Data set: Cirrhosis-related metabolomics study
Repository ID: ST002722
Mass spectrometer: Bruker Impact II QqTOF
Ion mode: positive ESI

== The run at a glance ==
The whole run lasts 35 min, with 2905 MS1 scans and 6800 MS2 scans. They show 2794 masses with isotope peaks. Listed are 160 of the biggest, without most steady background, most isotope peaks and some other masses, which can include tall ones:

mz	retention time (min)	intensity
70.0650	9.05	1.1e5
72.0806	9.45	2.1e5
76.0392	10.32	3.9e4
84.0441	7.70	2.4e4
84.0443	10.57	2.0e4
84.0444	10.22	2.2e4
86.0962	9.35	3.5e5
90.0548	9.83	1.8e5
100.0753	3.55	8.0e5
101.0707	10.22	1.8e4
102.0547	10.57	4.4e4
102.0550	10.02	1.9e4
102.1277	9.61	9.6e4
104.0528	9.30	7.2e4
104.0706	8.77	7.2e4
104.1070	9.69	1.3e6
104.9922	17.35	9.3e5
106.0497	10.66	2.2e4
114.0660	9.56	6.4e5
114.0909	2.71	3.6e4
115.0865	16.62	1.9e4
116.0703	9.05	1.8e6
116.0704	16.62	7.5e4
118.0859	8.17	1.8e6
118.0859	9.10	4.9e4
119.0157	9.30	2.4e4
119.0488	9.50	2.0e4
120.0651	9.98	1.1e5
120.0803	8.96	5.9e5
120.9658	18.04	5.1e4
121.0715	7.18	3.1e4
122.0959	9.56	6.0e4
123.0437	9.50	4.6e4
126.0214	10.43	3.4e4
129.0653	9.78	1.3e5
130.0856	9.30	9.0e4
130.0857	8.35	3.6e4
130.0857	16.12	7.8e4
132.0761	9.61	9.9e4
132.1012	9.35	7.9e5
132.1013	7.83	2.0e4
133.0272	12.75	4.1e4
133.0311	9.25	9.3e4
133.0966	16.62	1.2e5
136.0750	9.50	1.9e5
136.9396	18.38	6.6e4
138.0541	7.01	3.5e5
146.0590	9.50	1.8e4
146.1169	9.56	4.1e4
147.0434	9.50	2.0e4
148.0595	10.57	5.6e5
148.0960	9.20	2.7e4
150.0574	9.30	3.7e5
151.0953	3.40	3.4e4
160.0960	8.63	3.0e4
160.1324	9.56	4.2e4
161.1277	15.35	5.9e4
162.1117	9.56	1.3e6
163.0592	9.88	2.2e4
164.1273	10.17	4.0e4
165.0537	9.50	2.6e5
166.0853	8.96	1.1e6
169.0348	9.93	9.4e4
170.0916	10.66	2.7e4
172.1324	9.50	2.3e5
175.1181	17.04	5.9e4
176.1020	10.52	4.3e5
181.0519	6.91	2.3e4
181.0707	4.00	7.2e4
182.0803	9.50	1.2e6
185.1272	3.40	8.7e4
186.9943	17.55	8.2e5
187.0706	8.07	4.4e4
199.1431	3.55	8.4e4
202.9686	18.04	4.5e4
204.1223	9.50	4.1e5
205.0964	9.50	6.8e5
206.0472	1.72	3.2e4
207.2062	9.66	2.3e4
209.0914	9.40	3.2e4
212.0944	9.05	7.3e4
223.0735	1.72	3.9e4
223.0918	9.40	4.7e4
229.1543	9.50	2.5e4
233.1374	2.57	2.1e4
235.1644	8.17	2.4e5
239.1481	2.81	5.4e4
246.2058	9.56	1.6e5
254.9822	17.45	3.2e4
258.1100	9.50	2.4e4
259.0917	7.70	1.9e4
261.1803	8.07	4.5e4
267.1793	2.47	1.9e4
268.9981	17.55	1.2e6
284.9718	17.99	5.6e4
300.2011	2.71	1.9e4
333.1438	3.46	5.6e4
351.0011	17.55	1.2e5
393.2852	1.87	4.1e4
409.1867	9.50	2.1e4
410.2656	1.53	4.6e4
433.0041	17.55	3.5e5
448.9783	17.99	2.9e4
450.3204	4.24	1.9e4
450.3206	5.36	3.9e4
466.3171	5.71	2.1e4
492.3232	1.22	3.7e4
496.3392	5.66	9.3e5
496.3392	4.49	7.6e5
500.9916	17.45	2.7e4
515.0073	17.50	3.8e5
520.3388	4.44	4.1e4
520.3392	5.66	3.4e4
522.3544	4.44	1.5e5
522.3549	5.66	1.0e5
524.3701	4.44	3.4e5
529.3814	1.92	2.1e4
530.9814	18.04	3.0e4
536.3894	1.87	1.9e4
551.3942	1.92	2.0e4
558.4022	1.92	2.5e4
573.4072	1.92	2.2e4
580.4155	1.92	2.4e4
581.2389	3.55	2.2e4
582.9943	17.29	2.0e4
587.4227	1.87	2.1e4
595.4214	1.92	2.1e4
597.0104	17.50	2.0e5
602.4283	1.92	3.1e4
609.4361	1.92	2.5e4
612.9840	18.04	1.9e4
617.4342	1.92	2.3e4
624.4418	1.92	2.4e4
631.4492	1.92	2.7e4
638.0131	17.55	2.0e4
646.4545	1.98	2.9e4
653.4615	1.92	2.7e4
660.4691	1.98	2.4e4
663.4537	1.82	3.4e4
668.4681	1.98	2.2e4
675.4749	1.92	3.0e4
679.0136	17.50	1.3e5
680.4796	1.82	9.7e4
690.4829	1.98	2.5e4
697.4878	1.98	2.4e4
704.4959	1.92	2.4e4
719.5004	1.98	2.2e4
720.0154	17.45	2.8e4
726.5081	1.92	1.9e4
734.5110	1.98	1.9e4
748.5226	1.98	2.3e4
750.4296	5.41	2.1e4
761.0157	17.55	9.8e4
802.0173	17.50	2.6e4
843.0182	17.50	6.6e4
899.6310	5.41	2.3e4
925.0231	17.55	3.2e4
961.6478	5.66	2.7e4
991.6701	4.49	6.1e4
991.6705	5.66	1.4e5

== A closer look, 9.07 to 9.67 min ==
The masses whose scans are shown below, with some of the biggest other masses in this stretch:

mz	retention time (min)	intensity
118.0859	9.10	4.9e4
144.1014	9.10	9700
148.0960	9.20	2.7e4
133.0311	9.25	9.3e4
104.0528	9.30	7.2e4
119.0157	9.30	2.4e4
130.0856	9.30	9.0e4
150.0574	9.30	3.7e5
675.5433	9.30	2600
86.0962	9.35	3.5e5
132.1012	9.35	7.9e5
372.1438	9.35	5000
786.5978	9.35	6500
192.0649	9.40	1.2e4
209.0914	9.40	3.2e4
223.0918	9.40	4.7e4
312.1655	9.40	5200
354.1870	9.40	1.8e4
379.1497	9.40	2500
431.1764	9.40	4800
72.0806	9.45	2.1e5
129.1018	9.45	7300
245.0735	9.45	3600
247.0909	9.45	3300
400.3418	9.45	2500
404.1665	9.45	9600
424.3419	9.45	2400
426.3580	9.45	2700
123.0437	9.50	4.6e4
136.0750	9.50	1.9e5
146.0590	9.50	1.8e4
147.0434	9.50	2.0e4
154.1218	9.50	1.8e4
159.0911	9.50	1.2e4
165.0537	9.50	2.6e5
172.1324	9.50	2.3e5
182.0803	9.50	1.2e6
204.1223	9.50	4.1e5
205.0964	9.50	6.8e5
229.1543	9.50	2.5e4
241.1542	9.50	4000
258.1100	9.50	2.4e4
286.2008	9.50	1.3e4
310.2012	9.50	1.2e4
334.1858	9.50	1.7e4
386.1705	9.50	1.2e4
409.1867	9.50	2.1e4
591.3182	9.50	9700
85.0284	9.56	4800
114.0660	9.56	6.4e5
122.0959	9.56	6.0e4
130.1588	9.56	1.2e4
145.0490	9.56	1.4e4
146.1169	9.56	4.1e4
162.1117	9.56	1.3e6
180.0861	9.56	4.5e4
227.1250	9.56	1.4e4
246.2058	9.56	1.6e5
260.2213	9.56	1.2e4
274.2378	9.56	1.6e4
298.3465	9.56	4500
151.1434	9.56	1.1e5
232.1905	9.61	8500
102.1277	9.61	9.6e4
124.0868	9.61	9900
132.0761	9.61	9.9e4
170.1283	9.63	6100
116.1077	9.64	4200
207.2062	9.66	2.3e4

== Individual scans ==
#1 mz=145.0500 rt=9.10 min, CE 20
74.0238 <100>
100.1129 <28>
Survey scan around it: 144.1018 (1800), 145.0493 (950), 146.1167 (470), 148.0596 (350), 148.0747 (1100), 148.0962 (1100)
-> Best ion formula, uncertain: C6H9O4+. A better scan would help confirm this. Some main peaks are unassigned, so the spectrum may be mixed.

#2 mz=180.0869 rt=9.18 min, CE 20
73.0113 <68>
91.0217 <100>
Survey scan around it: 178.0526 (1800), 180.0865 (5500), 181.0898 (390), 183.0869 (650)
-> Best ion formula, uncertain: C6H14NO5+. A better scan would help confirm this. Some main peaks are unassigned, so the spectrum may be mixed.

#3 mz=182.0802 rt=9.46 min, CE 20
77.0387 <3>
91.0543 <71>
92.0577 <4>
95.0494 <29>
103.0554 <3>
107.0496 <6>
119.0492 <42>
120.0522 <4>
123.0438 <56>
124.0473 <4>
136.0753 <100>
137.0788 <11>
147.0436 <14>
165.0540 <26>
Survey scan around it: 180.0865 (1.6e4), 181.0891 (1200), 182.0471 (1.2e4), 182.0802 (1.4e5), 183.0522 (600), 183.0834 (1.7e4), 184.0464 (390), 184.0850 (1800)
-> [M+H]+ of C9H11NO3: Tyrosine, NC(Cc1ccc(O)cc1)C(=O)O. (p = 0.91).
Possible structures for C9H11NO3 [M+H]+ (probability):
  Tyrosine, NC(Cc1ccc(O)cc1)C(=O)O (91%)
  something else (9%)
Peak formulas, by exact mass:
  91.0543 C7H7+ benzyl/tropylium
  95.0494 C6H7O+ (piece *c1ccc(O)cc1)
  107.0496 C7H7O+ hydroxybenzyl
  119.0492 C8H7O+ (CH5NO2 lost)
  123.0438 C7H7O2+ (C2H5NO lost)
  136.0753 C8H10NO+ tyrosine immonium
  147.0436 C9H7O2+ (H2O + NH3 lost)
  165.0540 C9H9O3+ (NH3 lost)

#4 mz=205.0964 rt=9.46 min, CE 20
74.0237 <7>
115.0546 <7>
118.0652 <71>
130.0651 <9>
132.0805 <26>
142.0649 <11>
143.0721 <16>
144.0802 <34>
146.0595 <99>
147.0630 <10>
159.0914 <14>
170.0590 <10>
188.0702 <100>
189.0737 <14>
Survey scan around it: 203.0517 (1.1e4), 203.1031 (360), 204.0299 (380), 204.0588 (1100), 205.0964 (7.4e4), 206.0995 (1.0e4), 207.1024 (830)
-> [M+H]+ of C11H12N2O2, probably Tryptophan, NC(Cc1c[nH]c2ccccc12)C(=O)O. (p = 0.82).
Possible structures for C11H12N2O2 [M+H]+ (probability):
  Tryptophan, NC(Cc1c[nH]c2ccccc12)C(=O)O (82%)
  something else (18%)
Peak formulas, by exact mass:
  74.0237 C2H4NO2+ (C9H9N lost)
  115.0546 C9H7+ (C2H6N2O2 lost)
  118.0652 C8H8N+ (piece *c1c[nH]c2ccccc12)
  130.0651 C9H8N+ indolylmethyl (quinolinium)
  132.0805 C9H10N+ (piece *Cc1c[nH]c2ccccc12)
  142.0649 C10H8N+ (CH5NO2 lost)
  144.0802 C10H10N+ (CH3NO2 lost)
  146.0595 C9H8NO+ (C2H5NO lost)
  159.0914 C10H11N2+ tryptophan immonium
  170.0590 C11H8NO+ (H2O + NH3 lost)
  188.0702 C11H10NO2+ (NH3 lost)

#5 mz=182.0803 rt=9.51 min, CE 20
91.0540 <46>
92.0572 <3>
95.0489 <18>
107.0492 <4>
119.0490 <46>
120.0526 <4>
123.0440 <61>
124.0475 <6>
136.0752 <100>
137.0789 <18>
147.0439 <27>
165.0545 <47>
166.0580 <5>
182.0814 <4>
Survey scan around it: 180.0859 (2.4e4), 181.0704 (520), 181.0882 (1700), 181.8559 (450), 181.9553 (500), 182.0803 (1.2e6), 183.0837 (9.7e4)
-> [M+H]+ of C9H11NO3, probably Tyrosine, NC(Cc1ccc(O)cc1)C(=O)O. (p = 0.89).
Possible structures for C9H11NO3 [M+H]+ (probability):
  Tyrosine, NC(Cc1ccc(O)cc1)C(=O)O (89%)
  something else (11%)
Peak formulas, by exact mass:
  91.0540 C7H7+ benzyl/tropylium
  95.0489 C6H7O+ (piece *c1ccc(O)cc1)
  119.0490 C8H7O+ (CH5NO2 lost)
  123.0440 C7H7O2+ (C2H5NO lost)
  136.0752 C8H10NO+ tyrosine immonium
  147.0439 C9H7O2+ (H2O + NH3 lost)
  165.0545 C9H9O3+ (NH3 lost)
  182.0814 precursor

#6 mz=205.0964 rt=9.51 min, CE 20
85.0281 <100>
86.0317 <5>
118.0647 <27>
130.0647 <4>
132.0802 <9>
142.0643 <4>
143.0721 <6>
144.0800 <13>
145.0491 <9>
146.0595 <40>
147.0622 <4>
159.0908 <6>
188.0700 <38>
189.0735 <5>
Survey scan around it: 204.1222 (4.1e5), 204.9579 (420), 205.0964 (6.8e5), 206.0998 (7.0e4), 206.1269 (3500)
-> [M+H]+ of C11H12N2O2, probably Tryptophan, NC(Cc1c[nH]c2ccccc12)C(=O)O. (p = 0.82).
Possible structures for C11H12N2O2 [M+H]+ (probability):
  Tryptophan, NC(Cc1c[nH]c2ccccc12)C(=O)O (82%)
  something else (18%)
Peak formulas, by exact mass:
  85.0281 C4H5O2+ (C7H8N2 lost)
  118.0647 C8H8N+ (piece *c1c[nH]c2ccccc12)
  132.0802 C9H10N+ (piece *Cc1c[nH]c2ccccc12)
  144.0800 C10H10N+ (CH3NO2 lost)
  146.0595 C9H8NO+ (C2H5NO lost)
  159.0908 C10H11N2+ tryptophan immonium
  188.0700 C11H10NO2+ (NH3 lost)

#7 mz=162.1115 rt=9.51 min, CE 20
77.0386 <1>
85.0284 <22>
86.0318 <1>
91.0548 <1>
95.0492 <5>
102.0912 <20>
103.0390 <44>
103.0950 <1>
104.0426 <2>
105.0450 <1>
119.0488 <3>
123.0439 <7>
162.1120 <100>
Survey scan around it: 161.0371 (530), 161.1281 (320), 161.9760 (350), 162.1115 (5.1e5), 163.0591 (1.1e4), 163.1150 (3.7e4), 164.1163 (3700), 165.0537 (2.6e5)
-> Ion formula C7H16NO3+; adduct and structure open. (p = 1.00).
Peak formulas, by exact mass:
  85.0284 C4H5O2+
  95.0492 C6H7O+
  102.0912 C5H12NO+ (C2H4O2 lost)
  103.0390 C4H7O3+ (C3H9N lost)
  162.1120 precursor

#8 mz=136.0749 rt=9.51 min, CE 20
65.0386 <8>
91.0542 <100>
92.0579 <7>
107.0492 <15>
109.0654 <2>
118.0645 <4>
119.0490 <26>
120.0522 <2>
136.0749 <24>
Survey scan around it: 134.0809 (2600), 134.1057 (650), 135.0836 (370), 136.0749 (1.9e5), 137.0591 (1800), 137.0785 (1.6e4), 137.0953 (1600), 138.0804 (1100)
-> Comes out with scan 3, which has this ion among its fragments, so it may be a piece formed before the scan. From this scan alone: Ion formula C8H10NO+; adduct and structure open. May be an in-source fragment. (p = 1.00).
Peak formulas, by exact mass:
  65.0386 C5H5+ (C3H5NO lost)
  91.0542 C7H7+ (CH3NO lost)
  107.0492 C7H7O+ (CH3N lost)
  118.0645 C8H8N+ (H2O lost)
  119.0490 C8H7O+ (NH3 lost)
  136.0749 precursor

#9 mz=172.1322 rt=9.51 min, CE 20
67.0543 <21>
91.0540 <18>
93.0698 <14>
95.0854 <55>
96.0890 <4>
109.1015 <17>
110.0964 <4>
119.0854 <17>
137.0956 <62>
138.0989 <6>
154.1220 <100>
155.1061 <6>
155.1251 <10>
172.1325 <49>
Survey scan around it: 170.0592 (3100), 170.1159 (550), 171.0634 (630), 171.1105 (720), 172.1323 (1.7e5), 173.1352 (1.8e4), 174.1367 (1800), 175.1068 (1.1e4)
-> Ion formula C9H18NO2+; adduct and structure open. (p = 1.00).
Peak formulas, by exact mass:
  67.0543 C5H7+ (C4H11NO2 lost)
  91.0540 C7H7+
  93.0698 C7H9+
  95.0854 C7H11+ (C2H7NO2 lost)
  109.1015 C8H13+ (CH5NO2 lost)
  119.0854 C9H11+ (2 H2O + NH3 lost)
  137.0956 C9H13O+ (H2O + NH3 lost)
  154.1220 C9H16NO+ (H2O lost)
  155.1061 C9H15O2+ (NH3 lost)
  172.1325 precursor

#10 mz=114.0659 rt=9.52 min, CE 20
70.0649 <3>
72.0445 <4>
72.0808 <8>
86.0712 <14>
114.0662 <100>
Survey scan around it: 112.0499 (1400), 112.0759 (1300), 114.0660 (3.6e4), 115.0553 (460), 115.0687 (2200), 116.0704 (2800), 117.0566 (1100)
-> Ion formula C4H8N3O+; adduct and structure open. (p = 0.92).
Possible structures for C4H7N3O [M+H]+ (probability):
  Creatinine, Cn1cc(O)nc1N (41%)
  something else (59%)
Peak formulas, by exact mass:
  72.0445 C3H6NO+ (CH2N2 lost)
  86.0712 C3H8N3+ (CO lost)
  114.0662 precursor

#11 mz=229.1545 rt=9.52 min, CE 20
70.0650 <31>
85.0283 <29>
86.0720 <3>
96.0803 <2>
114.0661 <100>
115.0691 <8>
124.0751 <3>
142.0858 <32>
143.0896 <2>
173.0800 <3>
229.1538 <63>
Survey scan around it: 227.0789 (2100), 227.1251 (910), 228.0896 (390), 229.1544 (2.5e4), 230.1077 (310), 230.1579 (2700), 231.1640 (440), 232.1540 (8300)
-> Best ion formula, uncertain: C11H21N2O3+. The call may need more than this one scan. (p = 0.82).
Possible structures (probability):
  Tmap, CC(C(=O)N1CCCC1C(=O)[O-])[N+](C)(C)C as [M]+ (17%)
  C[N+](C)(C)CC(=O)N1CCCCC1C(=O)O as [M]+ (in silico) (3%)
  something else (80%)
Peak formulas, by exact mass:
  70.0650 C4H8N+ (C7H13NO3 lost)
  85.0283 C4H5O2+ (C7H16N2O lost)
  142.0858 C7H12NO2+ (C4H9NO lost)
  229.1538 precursor

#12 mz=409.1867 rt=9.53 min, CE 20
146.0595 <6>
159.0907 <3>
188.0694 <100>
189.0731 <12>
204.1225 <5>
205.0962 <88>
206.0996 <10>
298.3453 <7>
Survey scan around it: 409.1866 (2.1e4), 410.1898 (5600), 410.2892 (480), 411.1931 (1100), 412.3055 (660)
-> Comes out with scan 4, and together they fit one molecule, C11H12N2O2, as [M+H]+ there and [2M+H]+ here. That would make the ion C22H25N4O4+.
Peak formulas, by exact mass:
  146.0595 C9H8NO+
  188.0694 C11H10NO2+
  204.1225 C9H18NO4+
  205.0962 C11H13N2O2+

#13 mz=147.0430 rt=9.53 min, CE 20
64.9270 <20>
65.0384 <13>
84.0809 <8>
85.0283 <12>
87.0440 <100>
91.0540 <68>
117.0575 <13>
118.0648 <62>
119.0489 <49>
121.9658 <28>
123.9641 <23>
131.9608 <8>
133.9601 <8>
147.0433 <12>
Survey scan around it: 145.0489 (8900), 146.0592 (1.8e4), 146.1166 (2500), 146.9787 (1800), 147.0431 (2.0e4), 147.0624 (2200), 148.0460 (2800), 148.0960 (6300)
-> Appears at about the same time as scan 3, whose fragments include this mass, so it may be a piece formed before the scan. Going by this scan only: Ion formula C9H7O2+; adduct and structure open. May be an in-source fragment.

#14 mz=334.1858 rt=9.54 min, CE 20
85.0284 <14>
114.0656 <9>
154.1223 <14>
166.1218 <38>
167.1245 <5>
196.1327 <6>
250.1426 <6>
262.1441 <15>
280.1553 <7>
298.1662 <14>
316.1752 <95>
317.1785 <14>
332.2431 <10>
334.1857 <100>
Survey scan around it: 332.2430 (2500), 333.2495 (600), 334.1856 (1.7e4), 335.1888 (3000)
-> Likely formula C15H27NO7 ([M+H]+, ion C15H28NO7+). (p = 0.90).
Peak formulas, by exact mass:
  85.0284 C4H5O2+
  154.1223 C9H16NO+ (C6H12O6 lost)
  166.1218 C10H16NO+ (C5H12O6 lost)
  196.1327 C11H18NO2+ (C4H10O5 lost)
  250.1426 C14H20NO3+
  262.1441 C15H20NO3+
  280.1553 C15H22NO4+ (3 H2O lost)
  298.1662 C15H24NO5+ (2 H2O lost)
  316.1752 C15H26NO6+ (H2O lost)
  334.1857 precursor

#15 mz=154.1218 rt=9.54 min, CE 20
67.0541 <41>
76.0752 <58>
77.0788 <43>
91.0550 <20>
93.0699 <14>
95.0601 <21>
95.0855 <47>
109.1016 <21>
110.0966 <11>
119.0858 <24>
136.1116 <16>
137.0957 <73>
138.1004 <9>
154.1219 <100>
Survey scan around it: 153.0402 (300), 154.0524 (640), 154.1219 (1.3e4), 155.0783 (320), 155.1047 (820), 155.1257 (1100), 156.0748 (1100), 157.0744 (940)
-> Comes out with scan 14, which has this ion among its fragments, so it may be a piece broken off in the ion source. From this scan alone: [M+H-H2O]+ of C9H17NO2, probably gabapentin, NCC1(CC(=O)O)CCCCC1. (p = 0.76).
Possible structures for C9H17NO2 [M+H-H2O]+ (probability):
  gabapentin, NCC1(CC(=O)O)CCCCC1 (76%)
  something else (24%)
Peak formulas, by exact mass:
  67.0541 C5H7+ (C4H9NO lost)
  76.0752 C3H10NO+ (C6H6 lost)
  91.0550 C7H7+
  93.0699 C7H9+ (C2H7NO lost)
  95.0855 C7H11+ (C2H5NO lost)
  109.1016 C8H13+ (CH3NO lost)
  110.0966 C7H12N+ (C2H4O lost)
  119.0858 C9H11+ (H2O + NH3 lost)
  136.1116 C9H14N+ (H2O lost)
  137.0957 C9H13O+ (NH3 lost)
  154.1219 precursor

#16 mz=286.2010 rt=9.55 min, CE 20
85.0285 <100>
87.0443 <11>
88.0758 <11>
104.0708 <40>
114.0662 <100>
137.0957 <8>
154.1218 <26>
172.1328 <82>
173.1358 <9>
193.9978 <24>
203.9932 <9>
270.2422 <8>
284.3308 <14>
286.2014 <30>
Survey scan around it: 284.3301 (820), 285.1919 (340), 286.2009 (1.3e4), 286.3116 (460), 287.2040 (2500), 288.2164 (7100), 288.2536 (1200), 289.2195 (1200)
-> Best ion formula, uncertain: C15H28NO4+. The call may need more than this one scan. (p = 0.81).
Peak formulas, by exact mass:
  85.0285 C4H5O2+
  87.0443 C4H7O2+ (C11H21NO2 lost)
  88.0758 C4H10NO+ (C11H18O3 lost)
  104.0708 C4H10NO2+ (C11H18O2 lost)
  137.0957 C9H13O+ (C6H15NO3 lost)
  154.1218 C9H16NO+ (C6H12O3 lost)
  172.1328 C9H18NO2+ (C6H10O2 lost)
  286.2014 precursor

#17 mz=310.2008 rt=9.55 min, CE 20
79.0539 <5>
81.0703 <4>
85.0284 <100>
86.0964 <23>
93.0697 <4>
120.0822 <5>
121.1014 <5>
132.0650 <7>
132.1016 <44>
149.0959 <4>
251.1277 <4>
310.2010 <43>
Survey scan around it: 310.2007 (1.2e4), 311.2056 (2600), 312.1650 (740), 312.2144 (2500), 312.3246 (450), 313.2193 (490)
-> Ion formula C17H28NO4+; adduct and structure open. (p = 0.98).
Peak formulas, by exact mass:
  79.0539 C6H7+
  81.0703 C6H9+
  85.0284 C4H5O2+
  86.0964 C5H12N+
  120.0822 C8H10N+ (C9H18O4 lost)
  121.1014 C9H13+ (C8H15NO4 lost)
  132.0650 C5H10NO3+ (C12H18O lost)
  132.1016 C6H14NO2+ (C11H14O2 lost)
  149.0959 C10H13O+ (C7H15NO3 lost)
  251.1277 C14H19O4+ (C3H9N lost)
  310.2010 precursor

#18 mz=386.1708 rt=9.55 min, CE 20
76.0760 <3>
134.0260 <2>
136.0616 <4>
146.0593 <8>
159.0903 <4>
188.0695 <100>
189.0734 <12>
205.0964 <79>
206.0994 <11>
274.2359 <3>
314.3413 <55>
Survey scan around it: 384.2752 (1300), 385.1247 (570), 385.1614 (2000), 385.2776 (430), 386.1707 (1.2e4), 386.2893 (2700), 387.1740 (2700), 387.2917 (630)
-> [M+NH4]+ of C20H20N2O5, probably O=C(O)C(Cc1ccc(O)cc1)NC(Cc1c[nH]c2ccccc12)C(=O)O. (p = 0.76).
Possible structures for C20H20N2O5 [M+NH4]+ (probability):
  O=C(O)C(Cc1ccc(O)cc1)NC(Cc1c[nH]c2ccccc12)C(=O)O (76%)
  something else (24%)
Peak formulas, by exact mass:
  136.0616 C4H10NO4+
  146.0593 C9H8NO+
  188.0695 C11H10NO2+ (piece *C(Cc1c[nH]c2ccccc12)C(=O)O)
  205.0964 C11H13N2O2+ (piece *NC(Cc1c[nH]c2ccccc12)C(=O)O)

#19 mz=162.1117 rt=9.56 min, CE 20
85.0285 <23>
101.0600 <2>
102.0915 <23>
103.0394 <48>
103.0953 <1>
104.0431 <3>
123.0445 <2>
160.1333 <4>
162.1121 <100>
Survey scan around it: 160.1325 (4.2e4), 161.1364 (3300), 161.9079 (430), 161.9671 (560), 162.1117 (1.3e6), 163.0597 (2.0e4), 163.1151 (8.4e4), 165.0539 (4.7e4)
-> Ion formula C7H16NO3+; adduct and structure open. (p = 0.92).
Peak formulas, by exact mass:
  85.0285 C4H5O2+
  101.0600 C5H9O2+ (C2H7NO lost)
  102.0915 C5H12NO+ (C2H4O2 lost)
  103.0394 C4H7O3+ (C3H9N lost)
  162.1121 precursor

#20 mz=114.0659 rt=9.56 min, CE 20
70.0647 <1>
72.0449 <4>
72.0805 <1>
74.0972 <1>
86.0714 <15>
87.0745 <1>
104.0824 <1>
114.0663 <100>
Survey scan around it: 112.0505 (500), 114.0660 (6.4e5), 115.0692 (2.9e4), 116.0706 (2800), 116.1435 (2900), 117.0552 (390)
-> Ion formula C4H8N3O+; adduct and structure open. May be an in-source fragment. (p = 1.00).
Peak formulas, by exact mass:
  72.0449 C3H6NO+ (CH2N2 lost)
  86.0714 C3H8N3+ (CO lost)
  114.0663 precursor

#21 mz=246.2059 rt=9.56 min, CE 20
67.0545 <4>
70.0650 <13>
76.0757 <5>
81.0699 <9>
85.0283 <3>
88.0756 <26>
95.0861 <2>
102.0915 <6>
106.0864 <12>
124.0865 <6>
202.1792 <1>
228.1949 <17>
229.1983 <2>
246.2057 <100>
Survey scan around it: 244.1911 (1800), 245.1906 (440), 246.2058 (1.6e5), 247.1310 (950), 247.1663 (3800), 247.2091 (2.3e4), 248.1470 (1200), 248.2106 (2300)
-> Likely formula C13H27NO3 ([M+H]+, ion C13H28NO3+). (p = 0.82).
Peak formulas, by exact mass:
  67.0545 C5H7+
  70.0650 C4H8N+ (C9H20O3 lost)
  76.0757 C3H10NO+ (C10H18O2 lost)
  81.0699 C6H9+
  85.0283 C4H5O2+
  88.0756 C4H10NO+ (C9H18O2 lost)
  95.0861 C7H11+
  102.0915 C5H12NO+ (C8H16O2 lost)
  106.0864 C4H12NO2+ (C9H16O lost)
  202.1792 C11H24NO2+ (C2H4O lost)
  228.1949 C13H26NO2+ (H2O lost)
  246.2057 precursor

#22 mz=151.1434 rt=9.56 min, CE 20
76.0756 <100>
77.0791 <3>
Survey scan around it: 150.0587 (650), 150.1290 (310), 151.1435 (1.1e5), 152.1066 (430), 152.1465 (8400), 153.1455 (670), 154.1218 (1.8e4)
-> Ion formula C6H19N2O2+; adduct and structure open. (p = 1.00).
Peak formulas, by exact mass:
  76.0756 C3H10NO+ (C3H9NO lost)

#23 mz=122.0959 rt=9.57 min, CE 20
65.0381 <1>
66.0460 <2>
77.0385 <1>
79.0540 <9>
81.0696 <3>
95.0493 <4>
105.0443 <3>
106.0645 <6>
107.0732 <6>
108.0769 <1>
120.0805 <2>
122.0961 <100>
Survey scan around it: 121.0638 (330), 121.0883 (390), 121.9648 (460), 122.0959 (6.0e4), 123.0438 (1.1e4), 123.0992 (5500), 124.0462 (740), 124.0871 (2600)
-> Ion formula C8H12N+; adduct and structure open. (p = 0.92).
Peak formulas, by exact mass:
  65.0381 C5H5+ (C3H7N lost)
  77.0385 C6H5+ (C2H7N lost)
  79.0540 C6H7+ (C2H5N lost)
  81.0696 C6H9+ (C2H3N lost)
  106.0645 C7H8N+ (CH4 lost)
  122.0961 precursor

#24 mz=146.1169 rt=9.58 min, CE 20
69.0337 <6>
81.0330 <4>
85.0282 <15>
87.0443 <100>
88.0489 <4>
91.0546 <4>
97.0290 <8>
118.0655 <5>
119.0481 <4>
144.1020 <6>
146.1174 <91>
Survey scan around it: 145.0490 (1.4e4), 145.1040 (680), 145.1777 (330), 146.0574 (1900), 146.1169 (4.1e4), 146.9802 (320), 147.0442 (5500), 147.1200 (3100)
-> Tentatively Acetylcholine, CC(=O)OCC[N+](C)(C)C (C7H16NO2, [M]+). (p = 0.68).
Possible structures for C7H16NO2 [M]+ (probability):
  Acetylcholine, CC(=O)OCC[N+](C)(C)C (68%)
  Deoxycarnitine, C[N+](C)(C)CCCC(=O)O (8%)
  2-formyloxypropyl(trimethyl)azanium, CC(C[N+](C)(C)C)OC=O (5%)
  3-formyloxypropyl(trimethyl)azanium, C[N+](C)(C)CCCOC=O (3%)
  something else (16%)
Peak formulas, by exact mass:
  69.0337 C4H5O+
  87.0443 C4H7O2+ (C3H9N lost)
  146.1174 precursor

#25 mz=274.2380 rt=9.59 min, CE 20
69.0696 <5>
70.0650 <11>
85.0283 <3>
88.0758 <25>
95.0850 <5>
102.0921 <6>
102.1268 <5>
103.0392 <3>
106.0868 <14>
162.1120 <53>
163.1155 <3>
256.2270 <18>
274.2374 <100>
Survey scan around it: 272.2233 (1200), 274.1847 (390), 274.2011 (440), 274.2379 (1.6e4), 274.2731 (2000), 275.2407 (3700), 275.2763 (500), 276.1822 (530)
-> Ion formula C15H32NO3+; adduct and structure open. (p = 0.92).
Peak formulas, by exact mass:
  69.0696 C5H9+
  70.0650 C4H8N+
  85.0283 C4H5O2+
  88.0758 C4H10NO+ (C11H22O2 lost)
  95.0850 C7H11+
  102.0921 C5H12NO+ (C10H20O2 lost)
  102.1268 C6H16N+ (C9H16O3 lost)
  103.0392 C4H7O3+ (C11H25N lost)
  106.0868 C4H12NO2+ (C11H20O lost)
  162.1120 C7H16NO3+ (C8H16 lost)
  256.2270 C15H30NO2+ (H2O lost)
  274.2374 precursor

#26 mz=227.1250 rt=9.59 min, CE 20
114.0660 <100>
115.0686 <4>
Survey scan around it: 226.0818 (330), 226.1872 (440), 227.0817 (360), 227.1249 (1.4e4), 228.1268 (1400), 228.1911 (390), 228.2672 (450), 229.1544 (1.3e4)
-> Ion formula C8H15N6O2+; adduct and structure open. (p = 0.99).
Peak formulas, by exact mass:
  114.0660 C4H8N3O+ (C4H7N3O lost)

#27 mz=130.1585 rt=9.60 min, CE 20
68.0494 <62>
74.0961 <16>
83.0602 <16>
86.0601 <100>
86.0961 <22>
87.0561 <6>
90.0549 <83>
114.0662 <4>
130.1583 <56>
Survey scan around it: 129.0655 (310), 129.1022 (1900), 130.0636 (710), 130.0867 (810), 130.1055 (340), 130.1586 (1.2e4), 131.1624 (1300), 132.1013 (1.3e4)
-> Best ion formula, uncertain: C8H20N+. Some main peaks are unassigned, so the spectrum may be mixed.

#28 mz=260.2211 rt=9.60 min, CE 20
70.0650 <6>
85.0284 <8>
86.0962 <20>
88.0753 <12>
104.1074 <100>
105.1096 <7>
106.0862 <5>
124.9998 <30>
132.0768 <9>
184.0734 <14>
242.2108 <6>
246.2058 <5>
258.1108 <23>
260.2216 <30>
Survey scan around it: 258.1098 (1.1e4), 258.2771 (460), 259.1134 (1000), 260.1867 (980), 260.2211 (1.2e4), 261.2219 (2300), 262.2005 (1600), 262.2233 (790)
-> Best ion formula, uncertain: C14H30NO3+. The call may need more than this one scan. (p = 0.57).
Possible structures for C14H29NO3 [M+H]+ (probability):
  N,N-bis(2-hydroxyethyl)decanamide, CCCCCCCCCC(=O)N(CCO)CCO (41%)
  something else (59%)
Peak formulas, by exact mass:
  70.0650 C4H8N+ (C10H22O3 lost)
  85.0284 C4H5O2+
  86.0962 C5H12N+ (C9H18O3 lost)
  88.0753 C4H10NO+ (C10H20O2 lost)
  104.1074 C5H14NO+ (C9H16O2 lost)
  106.0862 C4H12NO2+ (C10H18O lost)
  242.2108 C14H28NO2+ (H2O lost)
  246.2058 C13H28NO3+ (CH2 lost)
  260.2216 precursor

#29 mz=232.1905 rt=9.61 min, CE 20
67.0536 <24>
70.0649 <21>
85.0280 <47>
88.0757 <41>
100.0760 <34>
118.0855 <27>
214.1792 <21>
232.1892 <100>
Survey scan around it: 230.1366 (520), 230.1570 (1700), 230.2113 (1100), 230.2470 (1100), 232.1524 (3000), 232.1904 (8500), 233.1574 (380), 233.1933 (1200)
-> Ion formula C12H26NO3+; adduct and structure open. (p = 0.93).
Peak formulas, by exact mass:
  67.0536 C5H7+
  70.0649 C4H8N+ (C8H18O3 lost)
  85.0280 C4H5O2+
  88.0757 C4H10NO+ (C8H16O2 lost)
  100.0760 C5H10NO+ (C7H16O2 lost)
  118.0855 C5H12NO2+ (C7H14O lost)
  214.1792 C12H24NO2+ (H2O lost)
  232.1892 precursor

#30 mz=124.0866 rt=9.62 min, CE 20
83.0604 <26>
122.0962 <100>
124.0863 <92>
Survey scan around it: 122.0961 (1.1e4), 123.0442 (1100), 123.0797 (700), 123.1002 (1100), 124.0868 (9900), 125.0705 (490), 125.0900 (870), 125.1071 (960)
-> Best ion formula, uncertain: C6H10N3+.

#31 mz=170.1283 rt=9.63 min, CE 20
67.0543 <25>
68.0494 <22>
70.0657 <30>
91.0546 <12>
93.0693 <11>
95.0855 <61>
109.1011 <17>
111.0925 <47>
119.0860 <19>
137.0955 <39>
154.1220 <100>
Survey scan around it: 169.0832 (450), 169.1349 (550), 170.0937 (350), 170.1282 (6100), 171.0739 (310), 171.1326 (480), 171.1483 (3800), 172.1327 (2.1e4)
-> Likely formula C8H15N3O ([M+H]+, ion C8H16N3O+). A better scan would help confirm this. (p = 0.78).
Peak formulas, by exact mass:
  67.0543 C5H7+ (C3H9N3O lost)
  68.0494 C4H6N+ (C4H10N2O lost)
  70.0657 C4H8N+ (C4H8N2O lost)
  91.0546 C7H7+
  93.0693 C7H9+ (CH7N3O lost)
  95.0855 C7H11+ (CH5N3O lost)
  111.0925 C6H11N2+ (C2H5NO lost)

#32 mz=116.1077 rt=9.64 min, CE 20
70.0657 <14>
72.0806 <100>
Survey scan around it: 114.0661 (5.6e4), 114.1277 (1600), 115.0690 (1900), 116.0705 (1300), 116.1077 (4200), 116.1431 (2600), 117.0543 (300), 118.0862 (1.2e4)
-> Ion formula C6H14NO+; adduct and structure open. (p = 1.00).
Peak formulas, by exact mass:
  70.0657 C4H8N+ (C2H6O lost)
  72.0806 C4H10N+ (C2H4O lost)

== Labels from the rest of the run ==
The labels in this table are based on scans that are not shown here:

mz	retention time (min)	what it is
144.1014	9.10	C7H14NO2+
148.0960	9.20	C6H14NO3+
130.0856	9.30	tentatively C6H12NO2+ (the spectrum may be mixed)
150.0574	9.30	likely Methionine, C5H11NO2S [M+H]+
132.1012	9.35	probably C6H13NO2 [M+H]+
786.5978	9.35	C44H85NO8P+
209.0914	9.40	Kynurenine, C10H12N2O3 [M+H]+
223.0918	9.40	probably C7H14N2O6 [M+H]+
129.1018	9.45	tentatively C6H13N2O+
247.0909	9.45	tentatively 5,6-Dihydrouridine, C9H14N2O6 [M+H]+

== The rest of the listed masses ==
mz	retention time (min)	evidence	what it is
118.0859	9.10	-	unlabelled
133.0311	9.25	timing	probably [M+H-NH3]+ of the molecule that gives 150.0574 (likely Methionine)
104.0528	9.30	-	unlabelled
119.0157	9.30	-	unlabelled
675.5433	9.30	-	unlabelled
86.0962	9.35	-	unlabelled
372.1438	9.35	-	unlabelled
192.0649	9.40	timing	probably [M+H-NH3]+ of the molecule that gives 209.0914 (Kynurenine)
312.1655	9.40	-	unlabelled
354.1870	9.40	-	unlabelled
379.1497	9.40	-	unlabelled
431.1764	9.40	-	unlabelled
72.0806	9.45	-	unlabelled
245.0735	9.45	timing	probably [M+Na]+ of the molecule that gives 223.0918 (C7H14N2O6)
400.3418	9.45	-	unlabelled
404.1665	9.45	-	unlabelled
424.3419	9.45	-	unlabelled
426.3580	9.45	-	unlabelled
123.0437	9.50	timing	probably an in-source fragment of the molecule that gives 182.0803 (Tyrosine)
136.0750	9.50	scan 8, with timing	C8H10NO+, probably an in-source fragment of the molecule that gives 182.0803 (Tyrosine)
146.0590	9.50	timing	probably an in-source fragment of the molecule that gives 205.0964 (likely Tryptophan)
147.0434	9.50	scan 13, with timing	C9H7O2+, probably an in-source fragment of the molecule that gives 182.0803 (Tyrosine)
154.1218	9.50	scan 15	likely gabapentin, C9H17NO2 [M+H-H2O]+
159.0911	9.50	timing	probably an in-source fragment of the molecule that gives 205.0964 (likely Tryptophan)
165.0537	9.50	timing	probably [M+H-NH3]+ of the molecule that gives 182.0803 (Tyrosine)
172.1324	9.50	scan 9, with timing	probably [M+H]+ of the molecule that gives 154.1218 (likely gabapentin)
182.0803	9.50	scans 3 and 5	Tyrosine, C9H11NO3 [M+H]+
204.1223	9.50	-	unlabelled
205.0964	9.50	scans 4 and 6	likely Tryptophan, C11H12N2O2 [M+H]+
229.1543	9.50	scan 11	tentatively C11H21N2O3+
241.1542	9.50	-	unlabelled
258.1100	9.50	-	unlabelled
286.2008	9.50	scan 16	tentatively C15H28NO4+
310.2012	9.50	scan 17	C17H28NO4+
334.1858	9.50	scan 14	probably C15H27NO7 [M+H]+
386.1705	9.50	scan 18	likely O=C(O)C(Cc1ccc(O)cc1)NC(Cc1c[nH]c2ccccc12)C(=O)O, C20H20N2O5 [M+NH4]+
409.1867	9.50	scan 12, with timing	probably [2M+H]+ of the molecule that gives 205.0964 (likely Tryptophan)
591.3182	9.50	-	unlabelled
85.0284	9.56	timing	probably an in-source fragment of the molecule that gives 246.2058 (C13H27NO3)
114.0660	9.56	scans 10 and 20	C4H8N3O+
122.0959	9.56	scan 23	C8H12N+
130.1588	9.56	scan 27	tentatively C8H20N+ (the spectrum may be mixed)
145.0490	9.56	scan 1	tentatively C6H9O4+ (the spectrum may be mixed)
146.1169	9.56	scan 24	tentatively Acetylcholine, C7H16NO2 [M]+
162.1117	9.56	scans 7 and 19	C7H16NO3+
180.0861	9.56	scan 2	tentatively C6H14NO5+ (the spectrum may be mixed)
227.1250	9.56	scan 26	C8H15N6O2+
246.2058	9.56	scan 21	probably C13H27NO3 [M+H]+
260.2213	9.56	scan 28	tentatively C14H30NO3+
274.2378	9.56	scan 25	C15H32NO3+
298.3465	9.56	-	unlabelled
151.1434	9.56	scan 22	C6H19N2O2+
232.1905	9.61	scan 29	C12H26NO3+
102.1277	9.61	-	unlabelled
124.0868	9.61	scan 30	tentatively C6H10N3+
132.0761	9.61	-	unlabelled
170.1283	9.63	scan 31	probably C8H15N3O [M+H]+
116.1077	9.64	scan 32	C6H14NO+
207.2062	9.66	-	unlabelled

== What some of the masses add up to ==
- At 9.30 min, 2 masses probably come from one molecule, likely Methionine (C5H11NO2S): 150.0574 [M+H]+ and 133.0311 [M+H-NH3]+.
- At 9.40 min, 2 masses probably come from one molecule, Kynurenine (C10H12N2O3): 209.0914 [M+H]+ and 192.0649 [M+H-NH3]+.
- At 9.40 min, 2 masses probably come from one molecule, C7H14N2O6: 223.0918 [M+H]+ and 245.0735 [M+Na]+.
- At 9.50 min, 5 masses probably come from one molecule, Tyrosine (C9H11NO3): 182.0803 [M+H]+, 165.0537 [M+H-NH3]+, 123.0437 fragment, 136.0750 fragment and 147.0434 fragment.
- At 9.50 min, 4 masses probably come from one molecule, likely Tryptophan (C11H12N2O2): 205.0964 [M+H]+, 409.1867 [2M+H]+, 146.0590 fragment and 159.0911 fragment.
- At 9.50 min, 2 masses probably come from one molecule, likely gabapentin (C9H17NO2): 154.1218 [M+H-H2O]+ and 172.1324 [M+H]+.
- At 9.56 min, 2 masses probably come from one molecule, C13H27NO3: 246.2058 [M+H]+ and 85.0284 fragment.